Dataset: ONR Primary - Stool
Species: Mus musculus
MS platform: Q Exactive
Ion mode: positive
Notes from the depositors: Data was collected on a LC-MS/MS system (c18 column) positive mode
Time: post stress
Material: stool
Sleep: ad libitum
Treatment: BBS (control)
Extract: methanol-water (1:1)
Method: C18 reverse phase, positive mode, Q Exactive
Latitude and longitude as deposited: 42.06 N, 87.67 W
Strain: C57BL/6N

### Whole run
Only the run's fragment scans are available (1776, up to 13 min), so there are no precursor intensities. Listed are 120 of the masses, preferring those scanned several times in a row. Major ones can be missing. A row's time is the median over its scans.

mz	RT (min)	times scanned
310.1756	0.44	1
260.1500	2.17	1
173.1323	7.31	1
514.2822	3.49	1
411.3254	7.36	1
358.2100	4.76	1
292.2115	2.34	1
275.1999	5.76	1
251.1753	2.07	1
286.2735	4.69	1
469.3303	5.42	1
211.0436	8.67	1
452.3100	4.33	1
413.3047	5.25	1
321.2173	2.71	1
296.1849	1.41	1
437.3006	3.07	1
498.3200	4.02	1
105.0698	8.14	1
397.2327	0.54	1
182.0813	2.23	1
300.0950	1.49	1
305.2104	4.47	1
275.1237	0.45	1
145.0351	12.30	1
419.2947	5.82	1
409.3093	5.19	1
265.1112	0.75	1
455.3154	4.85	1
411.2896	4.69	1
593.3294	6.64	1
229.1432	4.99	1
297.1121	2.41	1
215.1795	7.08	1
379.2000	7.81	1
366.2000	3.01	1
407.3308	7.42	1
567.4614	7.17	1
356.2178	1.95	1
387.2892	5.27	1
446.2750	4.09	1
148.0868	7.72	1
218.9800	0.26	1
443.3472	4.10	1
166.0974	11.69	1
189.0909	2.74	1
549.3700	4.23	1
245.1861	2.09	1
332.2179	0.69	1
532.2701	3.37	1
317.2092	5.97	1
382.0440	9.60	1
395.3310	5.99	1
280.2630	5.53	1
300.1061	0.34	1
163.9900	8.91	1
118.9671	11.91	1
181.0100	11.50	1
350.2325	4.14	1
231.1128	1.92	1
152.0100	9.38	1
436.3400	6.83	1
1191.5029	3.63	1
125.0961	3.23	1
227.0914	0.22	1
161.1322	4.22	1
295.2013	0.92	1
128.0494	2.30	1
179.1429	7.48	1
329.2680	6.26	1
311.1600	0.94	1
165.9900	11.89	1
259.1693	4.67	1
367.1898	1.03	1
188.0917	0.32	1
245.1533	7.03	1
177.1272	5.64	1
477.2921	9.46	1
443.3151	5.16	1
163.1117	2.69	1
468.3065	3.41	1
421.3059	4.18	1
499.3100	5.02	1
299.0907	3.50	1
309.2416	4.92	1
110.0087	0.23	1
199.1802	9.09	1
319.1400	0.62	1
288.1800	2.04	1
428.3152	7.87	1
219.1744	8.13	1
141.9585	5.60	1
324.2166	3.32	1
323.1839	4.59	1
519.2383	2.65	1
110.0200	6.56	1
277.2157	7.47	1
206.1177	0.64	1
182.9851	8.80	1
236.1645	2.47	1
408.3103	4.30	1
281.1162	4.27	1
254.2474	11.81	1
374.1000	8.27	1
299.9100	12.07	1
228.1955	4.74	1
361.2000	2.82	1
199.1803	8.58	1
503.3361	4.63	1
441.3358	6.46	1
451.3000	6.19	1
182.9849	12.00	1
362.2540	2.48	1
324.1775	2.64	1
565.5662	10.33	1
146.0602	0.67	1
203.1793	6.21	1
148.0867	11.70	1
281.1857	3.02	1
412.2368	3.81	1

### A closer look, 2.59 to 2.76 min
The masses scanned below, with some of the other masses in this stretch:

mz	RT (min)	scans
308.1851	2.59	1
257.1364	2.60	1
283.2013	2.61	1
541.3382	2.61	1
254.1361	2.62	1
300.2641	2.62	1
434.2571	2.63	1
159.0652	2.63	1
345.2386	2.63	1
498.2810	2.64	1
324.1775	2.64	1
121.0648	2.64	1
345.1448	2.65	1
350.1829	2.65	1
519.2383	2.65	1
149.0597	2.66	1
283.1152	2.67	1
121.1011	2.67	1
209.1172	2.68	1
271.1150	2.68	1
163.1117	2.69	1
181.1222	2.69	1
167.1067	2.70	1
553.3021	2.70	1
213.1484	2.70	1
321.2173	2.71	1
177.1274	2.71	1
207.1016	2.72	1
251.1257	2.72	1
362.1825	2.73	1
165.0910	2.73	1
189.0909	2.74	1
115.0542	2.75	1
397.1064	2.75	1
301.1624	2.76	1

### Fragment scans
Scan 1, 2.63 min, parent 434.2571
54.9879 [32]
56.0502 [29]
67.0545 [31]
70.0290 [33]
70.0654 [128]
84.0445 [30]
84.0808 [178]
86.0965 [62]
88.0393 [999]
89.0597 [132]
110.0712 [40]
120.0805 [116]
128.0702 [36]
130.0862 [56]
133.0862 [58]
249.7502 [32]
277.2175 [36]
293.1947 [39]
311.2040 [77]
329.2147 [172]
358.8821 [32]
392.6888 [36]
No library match. Candidate ion formulas, none certain: C21H40NO6S+ 0.45. By mass alone: 133.0862 C6H13O3+, 130.0862 C6H12NO2+, 120.0805 C8H10N+, 89.0597 C4H9O2+, 88.0393 C3H6NO2+, 86.0965 C5H12N+, 84.0808 C5H10N+, 70.0654 C4H8N+. Possible markers: 84.0808 (lysine or pipecolate immonium).

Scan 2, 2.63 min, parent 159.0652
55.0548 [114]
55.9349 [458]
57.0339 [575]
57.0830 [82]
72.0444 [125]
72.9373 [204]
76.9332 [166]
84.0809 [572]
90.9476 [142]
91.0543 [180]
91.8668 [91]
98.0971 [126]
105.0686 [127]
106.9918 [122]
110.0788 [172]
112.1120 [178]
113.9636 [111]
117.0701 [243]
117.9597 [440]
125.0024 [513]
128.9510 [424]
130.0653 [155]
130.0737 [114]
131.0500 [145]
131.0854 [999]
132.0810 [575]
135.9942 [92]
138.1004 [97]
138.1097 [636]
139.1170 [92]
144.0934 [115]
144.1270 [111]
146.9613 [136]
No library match. No formula scored well. By mass alone: 91.0543 C7H7+, 57.0339 C3H5O+, 55.0548 C4H7+. Possible markers: 91.0543 (benzyl or tropylium).

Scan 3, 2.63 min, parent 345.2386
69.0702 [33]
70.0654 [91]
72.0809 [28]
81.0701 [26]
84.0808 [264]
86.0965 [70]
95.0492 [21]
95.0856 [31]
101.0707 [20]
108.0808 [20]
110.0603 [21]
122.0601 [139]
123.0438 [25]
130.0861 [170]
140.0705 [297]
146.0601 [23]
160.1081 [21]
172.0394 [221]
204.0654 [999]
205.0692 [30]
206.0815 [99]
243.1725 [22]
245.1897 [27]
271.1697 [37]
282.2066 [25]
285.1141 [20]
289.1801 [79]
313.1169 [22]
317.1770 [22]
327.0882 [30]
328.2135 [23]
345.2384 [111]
Tentative composition C17H33N2O5+. A better scan would help confirm this.

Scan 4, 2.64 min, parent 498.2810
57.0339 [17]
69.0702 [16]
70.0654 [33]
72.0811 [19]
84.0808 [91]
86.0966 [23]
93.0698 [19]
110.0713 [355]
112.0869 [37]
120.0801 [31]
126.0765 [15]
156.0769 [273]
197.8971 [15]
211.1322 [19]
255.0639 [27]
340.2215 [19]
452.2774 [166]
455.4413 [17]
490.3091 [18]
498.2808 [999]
Tentative composition C24H40N3O8+. A better scan would help confirm this. Estimated probability 0.70.
Peak formulas, by exact mass: 498.2808: C24H40N3O8+ (precursor); 211.1322: C12H19O3+; 156.0769: C6H10N3O2+; 120.0801: C8H10N+; 112.0869: C5H10N3+; 110.0713: C5H8N3+; 93.0698: C7H9+; 86.0966: C5H12N+; 84.0808: C5H10N+; 72.0811: C4H10N+; 70.0654: C4H8N+; 69.0702: C5H9+; 57.0339: C3H5O+

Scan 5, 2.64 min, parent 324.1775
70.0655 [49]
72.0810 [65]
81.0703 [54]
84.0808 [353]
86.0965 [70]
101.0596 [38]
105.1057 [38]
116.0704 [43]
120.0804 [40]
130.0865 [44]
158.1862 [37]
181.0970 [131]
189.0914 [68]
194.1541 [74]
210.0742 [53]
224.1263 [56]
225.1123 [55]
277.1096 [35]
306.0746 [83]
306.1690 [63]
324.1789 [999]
Tentative composition C15H27NNaO5+. A better scan would help confirm this. Estimated probability 0.78.
Peak formulas, by exact mass: 324.1789: C15H27NNaO5+ (precursor); 225.1123: C12H17O4+; 224.1263: C10H19NNaO3+; 210.0742: C8H13NNaO4+; 194.1541: C12H20NO+; 189.0914: C12H13O2+; 130.0865: C6H12NO2+; 120.0804: C8H10N+; 116.0704: C5H10NO2+; 101.0596: C5H9O2+; 86.0965: C5H12N+; 84.0808: C5H10N+; 81.0703: C6H9+; 72.0810: C4H10N+; 70.0655: C4H8N+

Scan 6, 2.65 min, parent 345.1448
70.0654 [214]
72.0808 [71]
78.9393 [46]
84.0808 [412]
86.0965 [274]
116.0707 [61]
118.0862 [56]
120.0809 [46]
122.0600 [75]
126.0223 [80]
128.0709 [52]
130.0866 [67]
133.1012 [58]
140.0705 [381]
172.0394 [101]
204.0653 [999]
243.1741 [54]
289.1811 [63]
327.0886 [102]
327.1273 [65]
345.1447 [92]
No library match. Candidate ion formulas, none certain: C18H21N2O5+ 0.21. By mass alone: 140.0705 C7H10NO2+, 133.1012 C10H13+, 130.0866 C6H12NO2+, 128.0709 C6H10NO2+, 122.0600 C7H8NO+, 118.0862 C5H12NO2+, 116.0707 C5H10NO2+, 86.0965 C5H12N+, 84.0808 C5H10N+, 72.0808 C4H10N+, 70.0654 C4H8N+. Possible markers: 86.0965 (leucine or isoleucine immonium), 84.0808 (lysine or pipecolate immonium), 70.0654 (proline immonium).

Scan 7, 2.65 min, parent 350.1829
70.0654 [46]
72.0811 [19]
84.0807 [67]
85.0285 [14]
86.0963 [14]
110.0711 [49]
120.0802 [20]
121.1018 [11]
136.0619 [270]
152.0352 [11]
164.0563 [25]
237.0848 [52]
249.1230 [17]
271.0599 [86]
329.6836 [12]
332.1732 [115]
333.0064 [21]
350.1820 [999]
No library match. No formula scored well. Losses from the precursor: H2O to 332.1732. By mass alone: 136.0619 C5H6N5+, 120.0802 C8H10N+, 110.0711 C5H8N3+, 86.0963 C5H12N+, 85.0285 C4H5O2+, 84.0807 C5H10N+, 72.0811 C4H10N+, 70.0654 C4H8N+. Possible markers: 136.0619 (protonated adenine), 110.0711 (histidine immonium), 84.0807 (lysine or pipecolate immonium).

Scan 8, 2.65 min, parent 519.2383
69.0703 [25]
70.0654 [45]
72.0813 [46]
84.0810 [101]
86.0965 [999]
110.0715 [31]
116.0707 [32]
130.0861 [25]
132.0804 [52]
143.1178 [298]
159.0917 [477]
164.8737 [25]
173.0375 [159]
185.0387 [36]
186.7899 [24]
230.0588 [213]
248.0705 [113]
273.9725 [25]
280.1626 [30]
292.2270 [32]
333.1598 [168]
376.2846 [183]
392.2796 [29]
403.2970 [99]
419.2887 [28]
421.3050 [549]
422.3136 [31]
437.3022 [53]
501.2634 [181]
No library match. No formula scored well. By mass alone: 159.0917 C10H11N2+, 143.1178 C7H15N2O+, 132.0804 C9H10N+, 86.0965 C5H12N+, 84.0810 C5H10N+. Possible markers: 159.0917 (tryptophan immonium), 86.0965 (leucine or isoleucine immonium).

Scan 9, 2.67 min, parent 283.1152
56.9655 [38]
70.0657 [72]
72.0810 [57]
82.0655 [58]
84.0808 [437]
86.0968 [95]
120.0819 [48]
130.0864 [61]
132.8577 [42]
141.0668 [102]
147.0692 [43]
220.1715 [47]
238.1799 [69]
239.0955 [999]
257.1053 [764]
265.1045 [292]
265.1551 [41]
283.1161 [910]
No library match. No formula scored well. Losses from the precursor: H2O to 265.1045. By mass alone: 130.0864 C6H12NO2+, 86.0968 C5H12N+, 84.0808 C5H10N+, 82.0655 C5H8N+, 72.0810 C4H10N+, 70.0657 C4H8N+. Possible markers: 84.0808 (lysine or pipecolate immonium).

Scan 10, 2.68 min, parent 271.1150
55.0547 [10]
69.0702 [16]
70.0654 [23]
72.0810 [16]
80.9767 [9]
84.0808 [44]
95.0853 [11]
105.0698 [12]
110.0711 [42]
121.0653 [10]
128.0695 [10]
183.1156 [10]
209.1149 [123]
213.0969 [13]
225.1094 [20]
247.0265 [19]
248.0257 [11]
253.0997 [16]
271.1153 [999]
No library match. Candidate ion formulas, none certain: C9H15N6O4+ 0.43. Losses from the precursor: CH2O2 to 225.1094. By mass alone: 121.0653 C8H9O+, 110.0711 C5H8N3+, 105.0698 C8H9+, 95.0853 C7H11+, 84.0808 C5H10N+, 72.0810 C4H10N+, 70.0654 C4H8N+, 69.0702 C5H9+, 55.0547 C4H7+. Possible markers: 110.0711 (histidine immonium), 84.0808 (lysine or pipecolate immonium), 70.0654 (proline immonium).

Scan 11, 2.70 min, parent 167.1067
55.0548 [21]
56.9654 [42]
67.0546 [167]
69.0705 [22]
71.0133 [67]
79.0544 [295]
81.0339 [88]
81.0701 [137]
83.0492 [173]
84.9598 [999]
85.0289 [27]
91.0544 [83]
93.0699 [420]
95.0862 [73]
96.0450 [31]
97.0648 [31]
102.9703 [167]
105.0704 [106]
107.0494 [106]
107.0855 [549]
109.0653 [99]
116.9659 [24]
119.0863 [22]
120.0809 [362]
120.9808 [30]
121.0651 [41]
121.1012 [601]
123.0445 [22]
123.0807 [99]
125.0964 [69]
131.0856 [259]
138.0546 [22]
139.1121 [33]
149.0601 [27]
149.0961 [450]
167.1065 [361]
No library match. No formula scored well. Losses from the precursor: H2O to 149.0961, 2 H2O to 131.0856, CH2O2 to 121.1012, C2H4O2 to 107.0855. By mass alone: 149.0961 C10H13O+, 125.0964 C8H13O+, 123.0807 C8H11O+, 121.1012 C9H13+, 120.0809 C8H10N+, 109.0653 C7H9O+, 107.0855 C8H11+, 107.0494 C7H7O+, 105.0704 C8H9+, 95.0862 C7H11+, 93.0699 C7H9+, 91.0544 C7H7+, 83.0492 C5H7O+, 81.0701 C6H9+, 81.0339 C5H5O+, 79.0544 C6H7+, 71.0133 C3H3O2+, 67.0546 C5H7+. Possible markers: 120.0809 (phenylalanine immonium).

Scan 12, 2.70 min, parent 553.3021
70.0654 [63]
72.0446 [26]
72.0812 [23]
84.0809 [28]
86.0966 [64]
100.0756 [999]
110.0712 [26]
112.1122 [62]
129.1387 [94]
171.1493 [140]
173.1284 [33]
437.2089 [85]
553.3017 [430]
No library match. No formula scored well. By mass alone: 171.1493 C9H19N2O+, 129.1387 C7H17N2+, 112.1122 C7H14N+, 100.0756 C5H10NO+, 86.0966 C5H12N+, 70.0654 C4H8N+.

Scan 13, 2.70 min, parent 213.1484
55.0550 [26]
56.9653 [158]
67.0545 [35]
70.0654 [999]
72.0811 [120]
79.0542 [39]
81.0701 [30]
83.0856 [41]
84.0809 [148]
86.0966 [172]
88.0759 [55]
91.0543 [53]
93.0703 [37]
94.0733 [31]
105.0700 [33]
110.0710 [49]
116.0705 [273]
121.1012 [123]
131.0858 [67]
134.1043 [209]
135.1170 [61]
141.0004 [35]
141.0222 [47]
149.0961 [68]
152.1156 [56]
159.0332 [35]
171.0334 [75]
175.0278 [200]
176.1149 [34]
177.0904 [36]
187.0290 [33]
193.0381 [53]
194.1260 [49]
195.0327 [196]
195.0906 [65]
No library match. No formula scored well. By mass alone: 135.1170 C10H15+, 121.1012 C9H13+.

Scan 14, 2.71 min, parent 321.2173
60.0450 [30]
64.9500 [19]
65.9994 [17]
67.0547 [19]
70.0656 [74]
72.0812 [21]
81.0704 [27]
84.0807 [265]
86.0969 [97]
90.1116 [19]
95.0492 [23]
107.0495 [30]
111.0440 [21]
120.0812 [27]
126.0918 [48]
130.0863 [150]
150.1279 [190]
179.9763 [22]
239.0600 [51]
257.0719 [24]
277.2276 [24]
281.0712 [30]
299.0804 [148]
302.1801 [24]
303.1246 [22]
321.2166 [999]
Tentative composition C18H29N2O3+. This ion alone may not settle the call. Estimated probability 0.70.
Peak formulas, by exact mass: 321.2166: C18H29N2O3+ (precursor); 277.2276: C17H29N2O+ loss of CO2; 150.1279: C10H16N+; 130.0863: C6H12NO2+; 126.0918: C7H12NO+; 120.0812: C8H10N+; 111.0440: C6H7O2+; 107.0495: C7H7O+; 95.0492: C6H7O+; 86.0969: C5H12N+; 84.0807: C5H10N+; 81.0704: C6H9+; 72.0812: C4H10N+; 70.0656: C4H8N+; 67.0547: C5H7+; 60.0450: C2H6NO+

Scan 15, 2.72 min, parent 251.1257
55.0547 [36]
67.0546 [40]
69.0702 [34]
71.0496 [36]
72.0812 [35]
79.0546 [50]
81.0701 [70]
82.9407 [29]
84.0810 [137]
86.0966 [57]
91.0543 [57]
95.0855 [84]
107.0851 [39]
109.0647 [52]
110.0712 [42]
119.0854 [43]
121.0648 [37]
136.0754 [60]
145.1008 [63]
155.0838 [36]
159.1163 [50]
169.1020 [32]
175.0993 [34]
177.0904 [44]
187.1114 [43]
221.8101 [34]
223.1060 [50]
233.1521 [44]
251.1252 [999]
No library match. No formula scored well. By mass alone: 159.1163 C12H15+, 145.1008 C11H13+, 119.0854 C9H11+, 110.0712 C5H8N3+, 109.0647 C7H9O+, 107.0851 C8H11+, 95.0855 C7H11+, 86.0966 C5H12N+, 84.0810 C5H10N+, 81.0701 C6H9+, 79.0546 C6H7+, 72.0812 C4H10N+, 71.0496 C4H7O+, 69.0702 C5H9+, 67.0546 C5H7+, 55.0547 C4H7+. Possible markers: 110.0712 (histidine immonium), 86.0966 (leucine or isoleucine immonium), 84.0810 (lysine or pipecolate immonium).

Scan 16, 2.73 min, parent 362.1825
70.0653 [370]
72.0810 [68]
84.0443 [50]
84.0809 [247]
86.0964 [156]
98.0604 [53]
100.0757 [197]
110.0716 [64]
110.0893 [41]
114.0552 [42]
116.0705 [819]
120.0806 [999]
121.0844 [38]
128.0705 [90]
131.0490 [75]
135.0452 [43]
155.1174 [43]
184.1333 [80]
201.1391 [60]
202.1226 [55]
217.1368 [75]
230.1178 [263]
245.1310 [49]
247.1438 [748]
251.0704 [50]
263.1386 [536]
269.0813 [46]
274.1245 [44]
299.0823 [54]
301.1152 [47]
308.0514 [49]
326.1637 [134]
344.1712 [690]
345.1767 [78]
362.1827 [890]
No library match. No formula scored well. Losses from the precursor: H2O to 344.1712. By mass alone: 128.0705 C6H10NO2+, 120.0806 C8H10N+, 116.0705 C5H10NO2+, 100.0757 C5H10NO+, 98.0604 C5H8NO+, 86.0964 C5H12N+, 84.0809 C5H10N+, 72.0810 C4H10N+, 70.0653 C4H8N+. Possible markers: 120.0806 (phenylalanine immonium), 86.0964 (leucine or isoleucine immonium), 84.0809 (lysine or pipecolate immonium).

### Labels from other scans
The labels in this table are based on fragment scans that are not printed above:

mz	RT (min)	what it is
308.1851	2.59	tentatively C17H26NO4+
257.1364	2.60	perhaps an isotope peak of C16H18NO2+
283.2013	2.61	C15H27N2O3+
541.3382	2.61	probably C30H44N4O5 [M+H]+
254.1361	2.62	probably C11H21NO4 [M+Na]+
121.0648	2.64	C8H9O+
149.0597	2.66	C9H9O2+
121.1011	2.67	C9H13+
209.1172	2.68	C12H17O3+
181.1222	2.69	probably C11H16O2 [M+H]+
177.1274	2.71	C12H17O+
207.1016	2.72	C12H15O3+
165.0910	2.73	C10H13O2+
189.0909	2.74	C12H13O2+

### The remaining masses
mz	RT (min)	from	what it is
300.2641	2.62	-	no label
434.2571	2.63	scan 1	no label
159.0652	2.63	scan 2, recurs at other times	no label (perhaps background, or a peak's tail)
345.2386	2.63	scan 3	tentatively C17H33N2O5+
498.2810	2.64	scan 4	tentatively C24H40N3O8+
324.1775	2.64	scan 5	tentatively C15H27NNaO5+
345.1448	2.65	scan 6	no label
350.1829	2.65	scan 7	no label
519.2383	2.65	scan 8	no label
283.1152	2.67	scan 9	no label
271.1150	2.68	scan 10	no label
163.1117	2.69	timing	probably [M+H-H2O]+ of the molecule that gives 181.1222 (C11H16O2)
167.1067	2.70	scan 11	no label
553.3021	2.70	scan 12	no label
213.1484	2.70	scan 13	no label
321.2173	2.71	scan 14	tentatively C18H29N2O3+
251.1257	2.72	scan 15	no label
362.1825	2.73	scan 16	no label
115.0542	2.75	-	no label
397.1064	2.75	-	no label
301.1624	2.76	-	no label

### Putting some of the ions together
- At 2.69 min, 2 masses probably come from one molecule, C11H16O2: 181.1222 [M+H]+ and 163.1117 [M+H-H2O]+.